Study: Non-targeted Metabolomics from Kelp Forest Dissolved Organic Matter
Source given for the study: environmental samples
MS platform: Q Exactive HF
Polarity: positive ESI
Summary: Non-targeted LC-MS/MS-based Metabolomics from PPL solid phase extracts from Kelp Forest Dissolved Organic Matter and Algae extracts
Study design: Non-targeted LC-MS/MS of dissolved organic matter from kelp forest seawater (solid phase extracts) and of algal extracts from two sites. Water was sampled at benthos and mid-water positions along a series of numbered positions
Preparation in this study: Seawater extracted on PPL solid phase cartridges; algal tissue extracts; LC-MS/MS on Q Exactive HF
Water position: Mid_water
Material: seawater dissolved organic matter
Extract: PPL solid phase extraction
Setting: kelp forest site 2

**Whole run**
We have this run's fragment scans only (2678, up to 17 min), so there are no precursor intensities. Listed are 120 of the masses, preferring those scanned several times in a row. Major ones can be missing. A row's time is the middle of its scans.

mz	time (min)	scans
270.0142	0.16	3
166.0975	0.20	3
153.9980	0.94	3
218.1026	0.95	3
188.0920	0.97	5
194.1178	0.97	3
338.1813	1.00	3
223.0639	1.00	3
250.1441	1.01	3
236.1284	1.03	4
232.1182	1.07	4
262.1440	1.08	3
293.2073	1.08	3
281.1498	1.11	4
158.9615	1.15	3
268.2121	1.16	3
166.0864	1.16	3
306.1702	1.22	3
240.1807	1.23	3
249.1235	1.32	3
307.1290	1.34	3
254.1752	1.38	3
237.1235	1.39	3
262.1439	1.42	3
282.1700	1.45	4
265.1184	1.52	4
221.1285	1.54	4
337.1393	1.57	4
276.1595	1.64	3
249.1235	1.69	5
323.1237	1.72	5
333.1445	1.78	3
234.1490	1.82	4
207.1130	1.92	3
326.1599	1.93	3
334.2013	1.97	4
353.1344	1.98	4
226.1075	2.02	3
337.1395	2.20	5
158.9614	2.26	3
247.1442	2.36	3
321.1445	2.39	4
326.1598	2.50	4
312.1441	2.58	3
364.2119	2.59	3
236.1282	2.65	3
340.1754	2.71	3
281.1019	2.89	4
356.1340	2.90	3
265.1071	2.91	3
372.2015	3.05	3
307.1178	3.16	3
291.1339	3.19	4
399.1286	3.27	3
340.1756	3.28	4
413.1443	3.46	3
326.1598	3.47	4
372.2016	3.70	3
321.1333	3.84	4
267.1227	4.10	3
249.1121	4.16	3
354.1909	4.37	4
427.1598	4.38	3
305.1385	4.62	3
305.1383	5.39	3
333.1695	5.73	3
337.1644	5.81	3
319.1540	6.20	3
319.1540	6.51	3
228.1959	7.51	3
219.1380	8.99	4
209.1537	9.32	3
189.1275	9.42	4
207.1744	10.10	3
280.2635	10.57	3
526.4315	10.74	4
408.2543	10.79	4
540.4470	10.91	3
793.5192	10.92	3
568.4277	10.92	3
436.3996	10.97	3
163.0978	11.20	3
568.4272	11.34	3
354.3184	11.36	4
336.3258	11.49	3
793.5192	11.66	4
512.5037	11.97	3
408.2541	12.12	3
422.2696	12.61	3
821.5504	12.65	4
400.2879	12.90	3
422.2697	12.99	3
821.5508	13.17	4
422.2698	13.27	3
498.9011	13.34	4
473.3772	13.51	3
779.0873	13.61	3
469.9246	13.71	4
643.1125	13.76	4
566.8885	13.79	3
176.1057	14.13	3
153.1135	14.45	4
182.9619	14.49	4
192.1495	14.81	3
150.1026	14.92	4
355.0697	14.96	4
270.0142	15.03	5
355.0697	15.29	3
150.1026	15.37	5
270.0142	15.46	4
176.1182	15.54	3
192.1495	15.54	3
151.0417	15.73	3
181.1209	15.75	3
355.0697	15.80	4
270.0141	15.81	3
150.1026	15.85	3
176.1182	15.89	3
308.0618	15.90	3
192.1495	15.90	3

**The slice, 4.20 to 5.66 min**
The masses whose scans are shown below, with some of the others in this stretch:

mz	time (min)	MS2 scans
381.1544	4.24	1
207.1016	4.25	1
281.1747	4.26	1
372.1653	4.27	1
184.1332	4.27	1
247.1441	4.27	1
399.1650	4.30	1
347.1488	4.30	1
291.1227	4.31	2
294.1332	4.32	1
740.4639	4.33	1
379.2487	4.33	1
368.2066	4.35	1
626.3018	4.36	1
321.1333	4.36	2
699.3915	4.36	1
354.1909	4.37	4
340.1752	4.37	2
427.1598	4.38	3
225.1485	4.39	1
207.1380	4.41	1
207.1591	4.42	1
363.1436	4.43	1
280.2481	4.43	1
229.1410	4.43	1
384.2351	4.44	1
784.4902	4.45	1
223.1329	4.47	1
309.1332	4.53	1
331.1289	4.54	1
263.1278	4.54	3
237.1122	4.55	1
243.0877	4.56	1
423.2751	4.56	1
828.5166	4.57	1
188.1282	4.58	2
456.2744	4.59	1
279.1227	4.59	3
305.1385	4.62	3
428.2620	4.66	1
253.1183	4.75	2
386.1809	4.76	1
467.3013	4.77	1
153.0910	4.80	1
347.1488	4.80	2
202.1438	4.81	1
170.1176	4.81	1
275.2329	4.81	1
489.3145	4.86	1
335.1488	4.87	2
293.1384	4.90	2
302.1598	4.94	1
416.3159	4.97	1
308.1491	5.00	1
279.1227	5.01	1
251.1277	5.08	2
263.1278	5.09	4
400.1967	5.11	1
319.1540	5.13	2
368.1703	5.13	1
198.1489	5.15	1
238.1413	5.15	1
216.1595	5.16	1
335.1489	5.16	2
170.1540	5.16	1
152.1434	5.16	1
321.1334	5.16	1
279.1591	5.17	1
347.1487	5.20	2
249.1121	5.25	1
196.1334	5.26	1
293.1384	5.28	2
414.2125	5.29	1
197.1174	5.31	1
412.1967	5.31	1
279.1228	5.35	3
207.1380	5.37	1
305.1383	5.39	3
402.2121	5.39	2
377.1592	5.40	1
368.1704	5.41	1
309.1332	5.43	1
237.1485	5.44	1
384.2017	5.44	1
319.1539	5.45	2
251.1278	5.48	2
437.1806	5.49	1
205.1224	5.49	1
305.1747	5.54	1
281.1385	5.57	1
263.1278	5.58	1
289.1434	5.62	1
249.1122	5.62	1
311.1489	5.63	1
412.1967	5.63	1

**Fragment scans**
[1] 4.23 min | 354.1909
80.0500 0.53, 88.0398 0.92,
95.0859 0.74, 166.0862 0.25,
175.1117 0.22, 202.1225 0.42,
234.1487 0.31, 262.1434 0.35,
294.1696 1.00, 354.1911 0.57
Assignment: Precursor loses C2H4O2 to 294.1696. Fragments: 95.0859 C7H11+, 88.0398 C3H6NO2+. C18H28NO6+; most likely C18H27NO6 as [M+H]+. No structure assigned.
Structure candidates for C18H27NO6 [M+H]+, most likely first:
- COC(=O)CC1C(C(C)=CC=CC(C)C(=O)OC)CNC1C(=O)OC (in silico): 0.14
- something else: 0.86

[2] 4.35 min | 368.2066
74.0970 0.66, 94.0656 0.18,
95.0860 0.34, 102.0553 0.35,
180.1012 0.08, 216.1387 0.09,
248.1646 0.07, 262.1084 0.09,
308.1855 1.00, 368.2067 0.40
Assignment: C19H30NO6+; most likely C19H29NO6 as [M+H]+. No structure assigned.

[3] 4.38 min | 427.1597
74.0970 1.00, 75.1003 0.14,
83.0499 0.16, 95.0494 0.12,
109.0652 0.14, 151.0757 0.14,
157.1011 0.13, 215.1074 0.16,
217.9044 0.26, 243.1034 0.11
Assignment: Tentative composition C20H27O10+. This scan alone may not settle the call.

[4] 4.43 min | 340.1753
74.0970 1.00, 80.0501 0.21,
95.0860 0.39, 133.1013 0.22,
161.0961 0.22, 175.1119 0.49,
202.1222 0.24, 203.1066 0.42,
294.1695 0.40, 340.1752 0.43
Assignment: Precursor loses CH2O2 to 294.1695. Fragments: 203.1066 C13H15O2+, 202.1222 C13H16NO+, 175.1119 C12H15O+, 133.1013 C10H13+, 95.0860 C7H11+, 74.0970 C4H12N+. C17H26NO6+; most likely C17H25NO6 as [M+H]+. No structure assigned. Likely class: Carboxylic acids and derivatives.

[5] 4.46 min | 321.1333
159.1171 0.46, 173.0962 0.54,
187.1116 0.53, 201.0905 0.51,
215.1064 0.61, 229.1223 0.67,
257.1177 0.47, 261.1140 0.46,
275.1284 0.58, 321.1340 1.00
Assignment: Precursor loses CH2O2 to 275.1284, C2H4O2 to 261.1140, CH2O2 + H2O to 257.1177. C17H21O6+; most likely C17H20O6 as [M+H]+. No structure assigned.

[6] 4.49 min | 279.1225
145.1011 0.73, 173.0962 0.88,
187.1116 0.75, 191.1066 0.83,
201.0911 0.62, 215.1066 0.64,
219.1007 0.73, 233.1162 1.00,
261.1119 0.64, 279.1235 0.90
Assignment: Precursor loses H2O to 261.1119, C2H4O2 to 219.1007, CH2O2 + H2O to 215.1066. Assigned ions: 191.1066 C12H15O2+, 173.0962 C12H13O+. Ion formula C15H19O5+; adduct and structure open.

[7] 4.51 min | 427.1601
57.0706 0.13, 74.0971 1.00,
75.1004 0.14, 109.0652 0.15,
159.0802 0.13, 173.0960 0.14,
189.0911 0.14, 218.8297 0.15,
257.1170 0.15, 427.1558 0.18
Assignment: Peaks explained: 257.1170 C16H17O3+, 189.0911 C12H13O2+, 109.0652 C7H9O+. Tentative composition C20H27O10+.
Structure candidates for C20H26O10 [M+H]+, most likely first:
- spicigeroide, CC(=O)OC(C)C(OC(C)=O)C(OC(C)=O)C(C=CC1CC=CC(=O)O1)OC(C)=O: 0.18
- something else: 0.82

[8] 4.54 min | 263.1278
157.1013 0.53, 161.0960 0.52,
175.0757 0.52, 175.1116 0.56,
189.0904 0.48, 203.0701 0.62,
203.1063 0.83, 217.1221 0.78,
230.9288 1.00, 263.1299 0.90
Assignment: Precursor loses CH2O2 to 217.1221, C2H4O2 to 203.1063. Fragment formulas: 217.1221 C14H17O2+, 203.1063 C13H15O2+, 203.0701 C12H11O3+. Ion formula C15H19O4+; adduct and structure open.

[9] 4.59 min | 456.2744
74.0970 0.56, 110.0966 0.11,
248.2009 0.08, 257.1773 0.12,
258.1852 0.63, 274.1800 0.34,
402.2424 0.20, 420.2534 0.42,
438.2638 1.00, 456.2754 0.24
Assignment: Ion formula C27H38NO5+; adduct and structure open.

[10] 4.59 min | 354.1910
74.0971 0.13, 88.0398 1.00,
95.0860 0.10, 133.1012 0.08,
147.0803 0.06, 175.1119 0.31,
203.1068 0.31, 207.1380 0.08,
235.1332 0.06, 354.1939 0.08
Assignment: Ion formula C18H28NO6+; adduct and structure open. This scan alone may not settle the call.

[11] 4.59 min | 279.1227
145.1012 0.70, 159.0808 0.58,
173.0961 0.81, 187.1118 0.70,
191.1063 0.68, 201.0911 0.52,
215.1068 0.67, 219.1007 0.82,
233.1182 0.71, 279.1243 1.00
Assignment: Precursor loses CH2O2 to 233.1182, CH2O2 + H2O to 215.1068. Peaks explained: 233.1182 C14H17O3+, 215.1068 C14H15O2+, 191.1063 C12H15O2+, 187.1118 C13H15O+, 173.0961 C12H13O+, 145.1012 C11H13+. Ion formula C15H19O5+; adduct and structure open.

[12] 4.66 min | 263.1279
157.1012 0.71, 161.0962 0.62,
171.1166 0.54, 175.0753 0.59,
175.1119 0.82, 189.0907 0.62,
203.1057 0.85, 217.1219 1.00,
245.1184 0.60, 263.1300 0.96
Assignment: Precursor loses H2O to 245.1184, CH2O2 to 217.1219. Fragments: 217.1219 C14H17O2+, 175.1119 C12H15O+. C15H19O4+; most likely C15H18O4 as [M+H]+. No structure assigned.

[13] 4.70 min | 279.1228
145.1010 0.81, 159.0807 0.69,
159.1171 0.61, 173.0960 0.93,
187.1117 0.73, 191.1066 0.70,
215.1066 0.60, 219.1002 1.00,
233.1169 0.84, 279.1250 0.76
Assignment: Precursor loses CH2O2 to 233.1169, CH2O2 + H2O to 215.1066. Peaks explained: 233.1169 C14H17O3+, 187.1117 C13H15O+, 173.0960 C12H13O+, 145.1010 C11H13+. Ion formula C15H19O5+; adduct and structure open.

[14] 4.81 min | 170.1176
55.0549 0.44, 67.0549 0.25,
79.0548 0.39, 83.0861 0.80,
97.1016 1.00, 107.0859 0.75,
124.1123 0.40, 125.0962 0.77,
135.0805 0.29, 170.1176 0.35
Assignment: Assigned ions: 125.0962 C8H13O+, 107.0859 C8H11+, 97.1016 C7H13+, 83.0861 C6H11+. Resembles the [M+H-H2O]+ spectrum of Azelaic acid (O=C(O)CCCCCCCC(=O)O, m/z 171.1016); the precursor differs by +HN -O. That gives C9H16NO2+. The link is tentative.

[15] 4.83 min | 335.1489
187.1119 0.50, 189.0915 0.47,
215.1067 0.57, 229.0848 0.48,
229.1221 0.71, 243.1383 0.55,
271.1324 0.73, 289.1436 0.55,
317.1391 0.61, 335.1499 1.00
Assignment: Precursor loses H2O to 317.1391, CH2O2 to 289.1436, CH2O2 + H2O to 271.1324, C6H10O4 to 189.0915. Assigned ions: 317.1391 C18H21O5+, 243.1383 C16H19O2+, 229.1221 C15H17O2+, 215.1067 C14H15O2+. Ion formula C18H23O6+; adduct and structure open.

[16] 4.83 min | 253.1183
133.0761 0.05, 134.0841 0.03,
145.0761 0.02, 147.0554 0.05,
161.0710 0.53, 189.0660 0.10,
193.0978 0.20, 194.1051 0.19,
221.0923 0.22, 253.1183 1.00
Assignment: C12H17N2O4+; most likely C12H16N2O4 as [M+H]+. No structure assigned.
Structure candidates for C12H16N2O4 [M+H]+, most likely first:
- methyl 3-[5-(3-methoxy-3-oxopropyl)pyrazin-2-yl]propanoate, COC(=O)CCc1cnc(CCC(=O)OC)cn1: 0.11
- something else: 0.89

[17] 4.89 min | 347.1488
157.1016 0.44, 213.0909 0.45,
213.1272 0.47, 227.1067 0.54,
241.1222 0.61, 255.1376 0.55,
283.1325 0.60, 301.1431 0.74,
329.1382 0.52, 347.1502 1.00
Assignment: Precursor loses H2O to 329.1382, CH2O2 to 301.1431, CH2O2 + H2O to 283.1325. C19H23O6+; most likely C19H22O6 as [M+H]+. No structure assigned.

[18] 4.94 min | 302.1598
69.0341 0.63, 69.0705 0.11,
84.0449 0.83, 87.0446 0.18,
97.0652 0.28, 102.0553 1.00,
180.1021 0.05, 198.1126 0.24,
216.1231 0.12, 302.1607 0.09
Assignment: Assigned ions: 198.1126 C10H16NO3+, 102.0553 C4H8NO2+, 97.0652 C6H9O+, 87.0446 C4H7O2+, 84.0449 C4H6NO+, 69.0341 C4H5O+. Ion formula C14H24NO6+; adduct and structure open.

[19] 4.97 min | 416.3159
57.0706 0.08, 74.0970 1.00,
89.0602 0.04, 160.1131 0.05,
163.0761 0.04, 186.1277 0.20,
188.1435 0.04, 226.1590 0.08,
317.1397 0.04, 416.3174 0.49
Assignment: Fragment formulas: 186.1277 C13H16N+, 74.0970 C4H12N+. Ion formula C26H42NO3+; adduct and structure open.

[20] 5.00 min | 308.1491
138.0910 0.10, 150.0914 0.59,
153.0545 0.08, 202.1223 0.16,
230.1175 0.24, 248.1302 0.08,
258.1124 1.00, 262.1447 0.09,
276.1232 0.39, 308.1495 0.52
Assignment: Assigned ions: 276.1232 C15H18NO4+, 258.1124 C15H16NO3+, 230.1175 C14H16NO2+, 150.0914 C9H12NO+. C16H22NO5+; most likely C16H21NO5 as [M+H]+. No structure assigned.

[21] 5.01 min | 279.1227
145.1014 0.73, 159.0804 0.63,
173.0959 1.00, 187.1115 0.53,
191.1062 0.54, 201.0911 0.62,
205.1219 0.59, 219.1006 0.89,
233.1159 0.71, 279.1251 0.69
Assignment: Precursor loses C2H2O3 to 205.1219. Fragments with one fitting formula: 159.0804 C11H11O+, 145.1014 C11H13+. No formula scored well. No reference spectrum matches.

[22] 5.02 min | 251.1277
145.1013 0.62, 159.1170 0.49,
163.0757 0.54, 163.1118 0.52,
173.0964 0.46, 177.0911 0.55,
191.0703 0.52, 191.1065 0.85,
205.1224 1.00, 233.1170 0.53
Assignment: Precursor loses H2O to 233.1170, CH2O2 to 205.1224, C2H4O2 to 191.1065. C14H19O4+; most likely C14H18O4 as [M+H]+. No structure assigned.

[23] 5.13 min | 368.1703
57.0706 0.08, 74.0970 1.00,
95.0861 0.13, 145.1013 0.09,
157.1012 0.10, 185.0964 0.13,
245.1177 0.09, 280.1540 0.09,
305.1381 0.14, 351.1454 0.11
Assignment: Assigned product ions: 351.1454 C18H23O7+, 245.1177 C15H17O3+, 185.0964 C13H13O+, 157.1012 C12H13+, 145.1013 C11H13+, 95.0861 C7H11+. Tentative composition C18H26NO7+.

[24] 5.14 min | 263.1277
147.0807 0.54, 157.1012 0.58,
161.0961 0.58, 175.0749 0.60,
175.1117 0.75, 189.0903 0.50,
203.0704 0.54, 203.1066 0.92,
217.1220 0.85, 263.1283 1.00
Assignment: Fragments: 217.1220 C14H17O2+, 203.1066 C13H15O2+, 175.1117 C12H15O+, 175.0749 C11H11O2+, 161.0961 C11H13O+, 157.1012 C12H13+. Ion formula C15H19O4+; adduct and structure open.

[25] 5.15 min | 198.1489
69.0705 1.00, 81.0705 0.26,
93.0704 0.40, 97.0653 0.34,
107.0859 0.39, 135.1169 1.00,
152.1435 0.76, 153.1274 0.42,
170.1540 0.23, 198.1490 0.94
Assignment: Assigned product ions: 135.1169 C10H15+, 69.0705 C5H9+. Ion formula C11H20NO2+; adduct and structure open.

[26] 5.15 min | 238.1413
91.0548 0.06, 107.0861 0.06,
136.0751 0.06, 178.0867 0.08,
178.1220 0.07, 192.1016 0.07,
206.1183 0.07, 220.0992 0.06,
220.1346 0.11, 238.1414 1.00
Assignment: Ion formula C11H21NNaO3+; adduct and structure open. This ion alone may not settle the call.

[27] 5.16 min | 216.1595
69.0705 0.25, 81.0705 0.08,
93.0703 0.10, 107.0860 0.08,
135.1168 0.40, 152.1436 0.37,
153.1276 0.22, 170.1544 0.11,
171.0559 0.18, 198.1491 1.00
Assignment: Assigned ions: 198.1491 C11H20NO2+, 170.1544 C10H20NO+, 153.1276 C10H17O+, 152.1436 C10H18N+, 135.1168 C10H15+, 69.0705 C5H9+. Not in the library, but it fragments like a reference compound (CCCC(C)CC(CN)CC(=O)O) offset by +27.9949 = +CO. So [M+H]+ of C11H21NO3. The link is tentative.

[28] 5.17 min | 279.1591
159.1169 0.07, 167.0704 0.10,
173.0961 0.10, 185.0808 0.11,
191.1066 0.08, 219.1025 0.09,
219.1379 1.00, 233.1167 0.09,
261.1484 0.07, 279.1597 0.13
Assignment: Assigned ions: 219.1379 C14H19O2+, 185.0808 C9H13O4+, 173.0961 C12H13O+. Ion formula C16H23O4+; adduct and structure open.

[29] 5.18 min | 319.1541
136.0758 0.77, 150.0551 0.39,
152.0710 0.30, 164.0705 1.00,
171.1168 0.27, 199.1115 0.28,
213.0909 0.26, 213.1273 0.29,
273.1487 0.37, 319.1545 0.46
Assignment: Precursor loses CH2O2 to 273.1487. Fragments: 273.1487 C17H21O3+, 213.1273 C15H17O+, 213.0909 C14H13O2+, 199.1115 C14H15O+, 171.1168 C13H15+. C18H23O5+; most likely C18H22O5 as [M+H]+. No structure assigned.

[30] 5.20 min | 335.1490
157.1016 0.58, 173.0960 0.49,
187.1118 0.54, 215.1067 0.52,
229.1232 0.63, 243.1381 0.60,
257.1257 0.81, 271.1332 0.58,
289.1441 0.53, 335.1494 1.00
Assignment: Precursor loses CH2O2 to 289.1441, CH2O2 + H2O to 271.1332, C6H10O5 to 173.0960. Fragments: 271.1332 C17H19O3+, 243.1381 C16H19O2+, 229.1232 C15H17O2+. C18H23O6+; most likely C18H22O6 as [M+H]+. No structure assigned.

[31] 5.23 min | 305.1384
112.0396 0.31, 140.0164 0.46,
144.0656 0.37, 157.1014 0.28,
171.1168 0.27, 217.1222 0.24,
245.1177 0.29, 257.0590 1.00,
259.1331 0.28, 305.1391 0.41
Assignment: Precursor loses CH2O2 to 259.1331, C2H4O2 to 245.1177. Fragment formulas: 259.1331 C16H19O3+, 245.1177 C15H17O3+, 217.1222 C14H17O2+, 171.1168 C13H15+, 157.1014 C12H13+. Ion formula C17H21O5+; adduct and structure open.

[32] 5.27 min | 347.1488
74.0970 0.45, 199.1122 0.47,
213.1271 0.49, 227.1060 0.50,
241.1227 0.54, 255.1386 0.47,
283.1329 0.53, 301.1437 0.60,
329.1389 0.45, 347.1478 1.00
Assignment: Precursor loses H2O to 329.1389, CH2O2 to 301.1437, CH2O2 + H2O to 283.1329. Peaks explained: 301.1437 C18H21O4+, 241.1227 C16H17O2+. C19H23O6+; most likely C19H22O6 as [M+H]+. No structure assigned.

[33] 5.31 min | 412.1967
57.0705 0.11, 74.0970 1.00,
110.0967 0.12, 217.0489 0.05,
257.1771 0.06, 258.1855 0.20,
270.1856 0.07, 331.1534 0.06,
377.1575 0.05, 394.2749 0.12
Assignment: Fragment formulas: 258.1855 C17H24NO+, 57.0705 C4H9+. Ion formula C20H30NO8+; adduct and structure open.

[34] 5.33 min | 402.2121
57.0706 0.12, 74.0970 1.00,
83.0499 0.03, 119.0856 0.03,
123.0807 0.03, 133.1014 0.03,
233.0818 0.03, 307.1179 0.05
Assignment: Assigned ions: 307.1179 C16H19O6+, 74.0970 C4H12N+, 57.0706 C4H9+. Tentative composition C19H32NO8+.

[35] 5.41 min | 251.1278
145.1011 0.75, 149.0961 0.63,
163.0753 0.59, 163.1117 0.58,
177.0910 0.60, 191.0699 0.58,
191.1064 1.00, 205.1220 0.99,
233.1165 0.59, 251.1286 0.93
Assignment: Precursor loses CH2O2 to 205.1220, C2H4O2 to 191.1064. Assigned ions: 205.1220 C13H17O2+, 191.1064 C12H15O2+, 149.0961 C10H13O+, 145.1011 C11H13+. C14H19O4+; most likely C14H18O4 as [M+H]+. No structure assigned.

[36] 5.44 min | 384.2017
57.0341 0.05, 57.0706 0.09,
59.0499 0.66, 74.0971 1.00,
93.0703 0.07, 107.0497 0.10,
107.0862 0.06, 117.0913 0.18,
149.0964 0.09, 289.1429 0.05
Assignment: Fragments: 74.0971 C4H12N+, 59.0499 C3H7O+. Tentative composition C19H30NO7+.

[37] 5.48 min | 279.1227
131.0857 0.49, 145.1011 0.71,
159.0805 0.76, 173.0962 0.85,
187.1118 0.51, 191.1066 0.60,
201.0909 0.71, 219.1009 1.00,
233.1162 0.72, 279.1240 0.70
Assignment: Fragments: 201.0909 C13H13O2+, 173.0962 C12H13O+, 159.0805 C11H11O+. Ion formula C15H19O5+; adduct and structure open.

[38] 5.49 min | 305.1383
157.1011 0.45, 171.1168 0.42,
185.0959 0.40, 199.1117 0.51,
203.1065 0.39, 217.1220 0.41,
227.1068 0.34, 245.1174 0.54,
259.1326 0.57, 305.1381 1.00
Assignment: Fragment formulas: 259.1326 C16H19O3+, 245.1174 C15H17O3+. Ion formula C17H21O5+; adduct and structure open.

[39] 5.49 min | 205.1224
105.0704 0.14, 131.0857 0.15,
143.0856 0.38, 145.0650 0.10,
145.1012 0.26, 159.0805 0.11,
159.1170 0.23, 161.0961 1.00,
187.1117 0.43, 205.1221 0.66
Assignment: Ion formula C13H17O2+; adduct and structure open.

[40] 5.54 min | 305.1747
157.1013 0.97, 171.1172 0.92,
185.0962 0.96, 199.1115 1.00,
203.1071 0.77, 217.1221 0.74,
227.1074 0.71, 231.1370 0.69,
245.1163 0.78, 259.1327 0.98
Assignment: Fragment formulas: 259.1327 C16H19O3+, 199.1115 C14H15O+, 157.1013 C12H13+. Ion formula C18H25O4+; adduct and structure open.

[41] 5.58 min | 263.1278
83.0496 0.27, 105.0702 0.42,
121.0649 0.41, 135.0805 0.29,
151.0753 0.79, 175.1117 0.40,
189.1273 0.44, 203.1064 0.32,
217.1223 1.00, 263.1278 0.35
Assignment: Assigned product ions: 217.1223 C14H17O2+, 189.1273 C13H17O+, 151.0753 C9H11O2+, 105.0702 C8H9+. Level 3: related to the [M+H]+ ion of Terrecyclic Acid, C=C1C(=O)CC2C3CCC(C(=O)O)C12CC3(C)C, with +O -H2 (+13.9793 Da). Formula C15H18O4, [M+H]+. Treat the relationship as a lead only.

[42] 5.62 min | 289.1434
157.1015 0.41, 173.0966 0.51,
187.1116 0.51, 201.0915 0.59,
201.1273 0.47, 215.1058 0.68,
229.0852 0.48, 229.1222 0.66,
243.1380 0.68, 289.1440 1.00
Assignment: Precursor loses CH2O2 to 243.1380, C2H4O2 to 229.1222, C5H8O4 to 157.1015. Assigned ions: 243.1380 C16H19O2+, 229.1222 C15H17O2+, 201.0915 C13H13O2+, 173.0966 C12H13O+. Ion formula C17H21O4+; adduct and structure open.

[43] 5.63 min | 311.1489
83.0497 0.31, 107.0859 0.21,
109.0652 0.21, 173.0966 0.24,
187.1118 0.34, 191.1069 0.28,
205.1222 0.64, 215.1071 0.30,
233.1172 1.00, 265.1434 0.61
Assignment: Fragment formulas: 265.1434 C15H21O4+, 233.1172 C14H17O3+, 205.1222 C13H17O2+. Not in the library, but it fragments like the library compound (COC(=O)C1=CC(O)C23OOC1CC2(C)CCC3C(C)C) offset by +13.9793 = +O -H2. Ion C16H23O6+, neutral C16H22O6. The formula is firmer than the structure.

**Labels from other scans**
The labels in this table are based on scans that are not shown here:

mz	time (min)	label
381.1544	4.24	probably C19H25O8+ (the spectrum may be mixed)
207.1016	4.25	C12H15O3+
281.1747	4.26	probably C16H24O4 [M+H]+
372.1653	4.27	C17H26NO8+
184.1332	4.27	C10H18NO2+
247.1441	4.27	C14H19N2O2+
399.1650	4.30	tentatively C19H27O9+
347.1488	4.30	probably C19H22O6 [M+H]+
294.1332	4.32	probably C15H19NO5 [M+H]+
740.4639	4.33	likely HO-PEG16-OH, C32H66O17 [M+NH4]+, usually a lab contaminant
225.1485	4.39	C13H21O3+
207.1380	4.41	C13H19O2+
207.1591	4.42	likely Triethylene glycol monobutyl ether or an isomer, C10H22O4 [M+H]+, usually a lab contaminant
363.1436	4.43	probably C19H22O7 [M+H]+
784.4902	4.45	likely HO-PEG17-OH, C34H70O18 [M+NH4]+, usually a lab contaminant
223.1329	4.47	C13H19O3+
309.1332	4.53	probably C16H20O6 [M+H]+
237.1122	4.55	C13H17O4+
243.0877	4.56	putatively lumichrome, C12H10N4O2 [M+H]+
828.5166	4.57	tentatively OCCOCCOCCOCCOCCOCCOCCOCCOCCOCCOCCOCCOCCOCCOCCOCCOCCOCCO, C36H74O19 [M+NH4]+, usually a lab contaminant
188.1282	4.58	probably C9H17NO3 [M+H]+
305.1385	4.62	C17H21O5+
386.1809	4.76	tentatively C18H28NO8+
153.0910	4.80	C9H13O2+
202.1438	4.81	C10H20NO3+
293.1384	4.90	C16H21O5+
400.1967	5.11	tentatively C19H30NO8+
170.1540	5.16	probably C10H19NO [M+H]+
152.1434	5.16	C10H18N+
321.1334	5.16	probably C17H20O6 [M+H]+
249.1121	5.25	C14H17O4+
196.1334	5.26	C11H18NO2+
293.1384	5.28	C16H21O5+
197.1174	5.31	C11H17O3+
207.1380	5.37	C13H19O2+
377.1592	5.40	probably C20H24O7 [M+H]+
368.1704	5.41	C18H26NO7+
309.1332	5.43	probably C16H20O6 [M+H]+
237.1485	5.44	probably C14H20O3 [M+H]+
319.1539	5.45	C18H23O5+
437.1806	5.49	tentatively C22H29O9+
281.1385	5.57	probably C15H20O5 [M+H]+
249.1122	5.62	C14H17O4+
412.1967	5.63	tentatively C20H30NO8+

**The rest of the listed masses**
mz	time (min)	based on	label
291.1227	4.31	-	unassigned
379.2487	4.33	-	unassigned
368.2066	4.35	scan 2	probably C19H29NO6 [M+H]+
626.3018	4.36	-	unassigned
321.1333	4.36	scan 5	probably C17H20O6 [M+H]+
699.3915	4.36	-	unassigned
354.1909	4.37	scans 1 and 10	probably C18H27NO6 [M+H]+
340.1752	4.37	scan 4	probably C17H25NO6 [M+H]+
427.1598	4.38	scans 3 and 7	tentatively C20H27O10+
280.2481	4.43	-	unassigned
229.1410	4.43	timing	probably [M+Na]+ of the molecule that gives 207.1591 (likely Triethylene glycol monobutyl ether or an isomer), usually a lab contaminant
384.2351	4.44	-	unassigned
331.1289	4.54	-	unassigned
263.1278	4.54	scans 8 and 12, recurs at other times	probably C15H18O4 [M+H]+ (perhaps background, or a peak's tail)
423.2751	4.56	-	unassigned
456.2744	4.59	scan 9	C27H38NO5+
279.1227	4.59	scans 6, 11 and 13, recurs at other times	C15H19O5+ (perhaps background, or a peak's tail)
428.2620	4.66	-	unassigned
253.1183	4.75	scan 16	probably C12H16N2O4 [M+H]+
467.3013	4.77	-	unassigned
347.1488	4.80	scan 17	probably C19H22O6 [M+H]+
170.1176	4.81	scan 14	C9H16NO2+
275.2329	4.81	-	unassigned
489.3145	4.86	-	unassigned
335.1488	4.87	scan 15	C18H23O6+
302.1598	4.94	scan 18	C14H24NO6+
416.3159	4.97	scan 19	C26H42NO3+
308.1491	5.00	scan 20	probably C16H21NO5 [M+H]+
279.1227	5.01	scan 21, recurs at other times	unassigned (perhaps background, or a peak's tail)
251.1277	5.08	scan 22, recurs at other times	probably C14H18O4 [M+H]+ (perhaps background, or a peak's tail)
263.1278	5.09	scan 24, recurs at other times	C15H19O4+ (perhaps background, or a peak's tail)
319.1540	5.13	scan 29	probably C18H22O5 [M+H]+
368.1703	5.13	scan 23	tentatively C18H26NO7+
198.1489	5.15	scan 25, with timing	probably [M+H-H2O]+ of the molecule that gives 216.1595 (C11H21NO3)
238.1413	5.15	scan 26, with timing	probably [M+Na]+ of the molecule that gives 216.1595 (C11H21NO3)
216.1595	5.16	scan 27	probably C11H21NO3 [M+H]+
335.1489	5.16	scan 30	probably C18H22O6 [M+H]+
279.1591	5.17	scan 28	C16H23O4+
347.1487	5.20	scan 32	probably C19H22O6 [M+H]+
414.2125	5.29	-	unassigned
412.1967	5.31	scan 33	C20H30NO8+
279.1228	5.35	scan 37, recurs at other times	C15H19O5+ (perhaps background, or a peak's tail)
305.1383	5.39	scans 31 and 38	C17H21O5+
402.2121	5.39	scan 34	tentatively C19H32NO8+
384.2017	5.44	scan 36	tentatively C19H30NO7+
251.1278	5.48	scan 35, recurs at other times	probably C14H18O4 [M+H]+ (perhaps background, or a peak's tail)
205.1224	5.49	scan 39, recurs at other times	C13H17O2+ (perhaps background, or a peak's tail)
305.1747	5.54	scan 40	C18H25O4+
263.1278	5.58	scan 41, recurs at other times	probably C15H18O4 [M+H]+ (perhaps background, or a peak's tail)
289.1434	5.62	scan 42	C17H21O4+
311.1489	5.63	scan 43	C16H23O6+

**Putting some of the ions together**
- At 4.42 min, 2 masses probably come from one molecule, likely Triethylene glycol monobutyl ether or an isomer (C10H22O4), usually a lab contaminant: 207.1591 [M+H]+ and 229.1410 [M+Na]+.
- At 5.16 min, 3 masses probably come from one molecule, C11H21NO3: 216.1595 [M+H]+, 238.1413 [M+Na]+ and 198.1489 [M+H-H2O]+.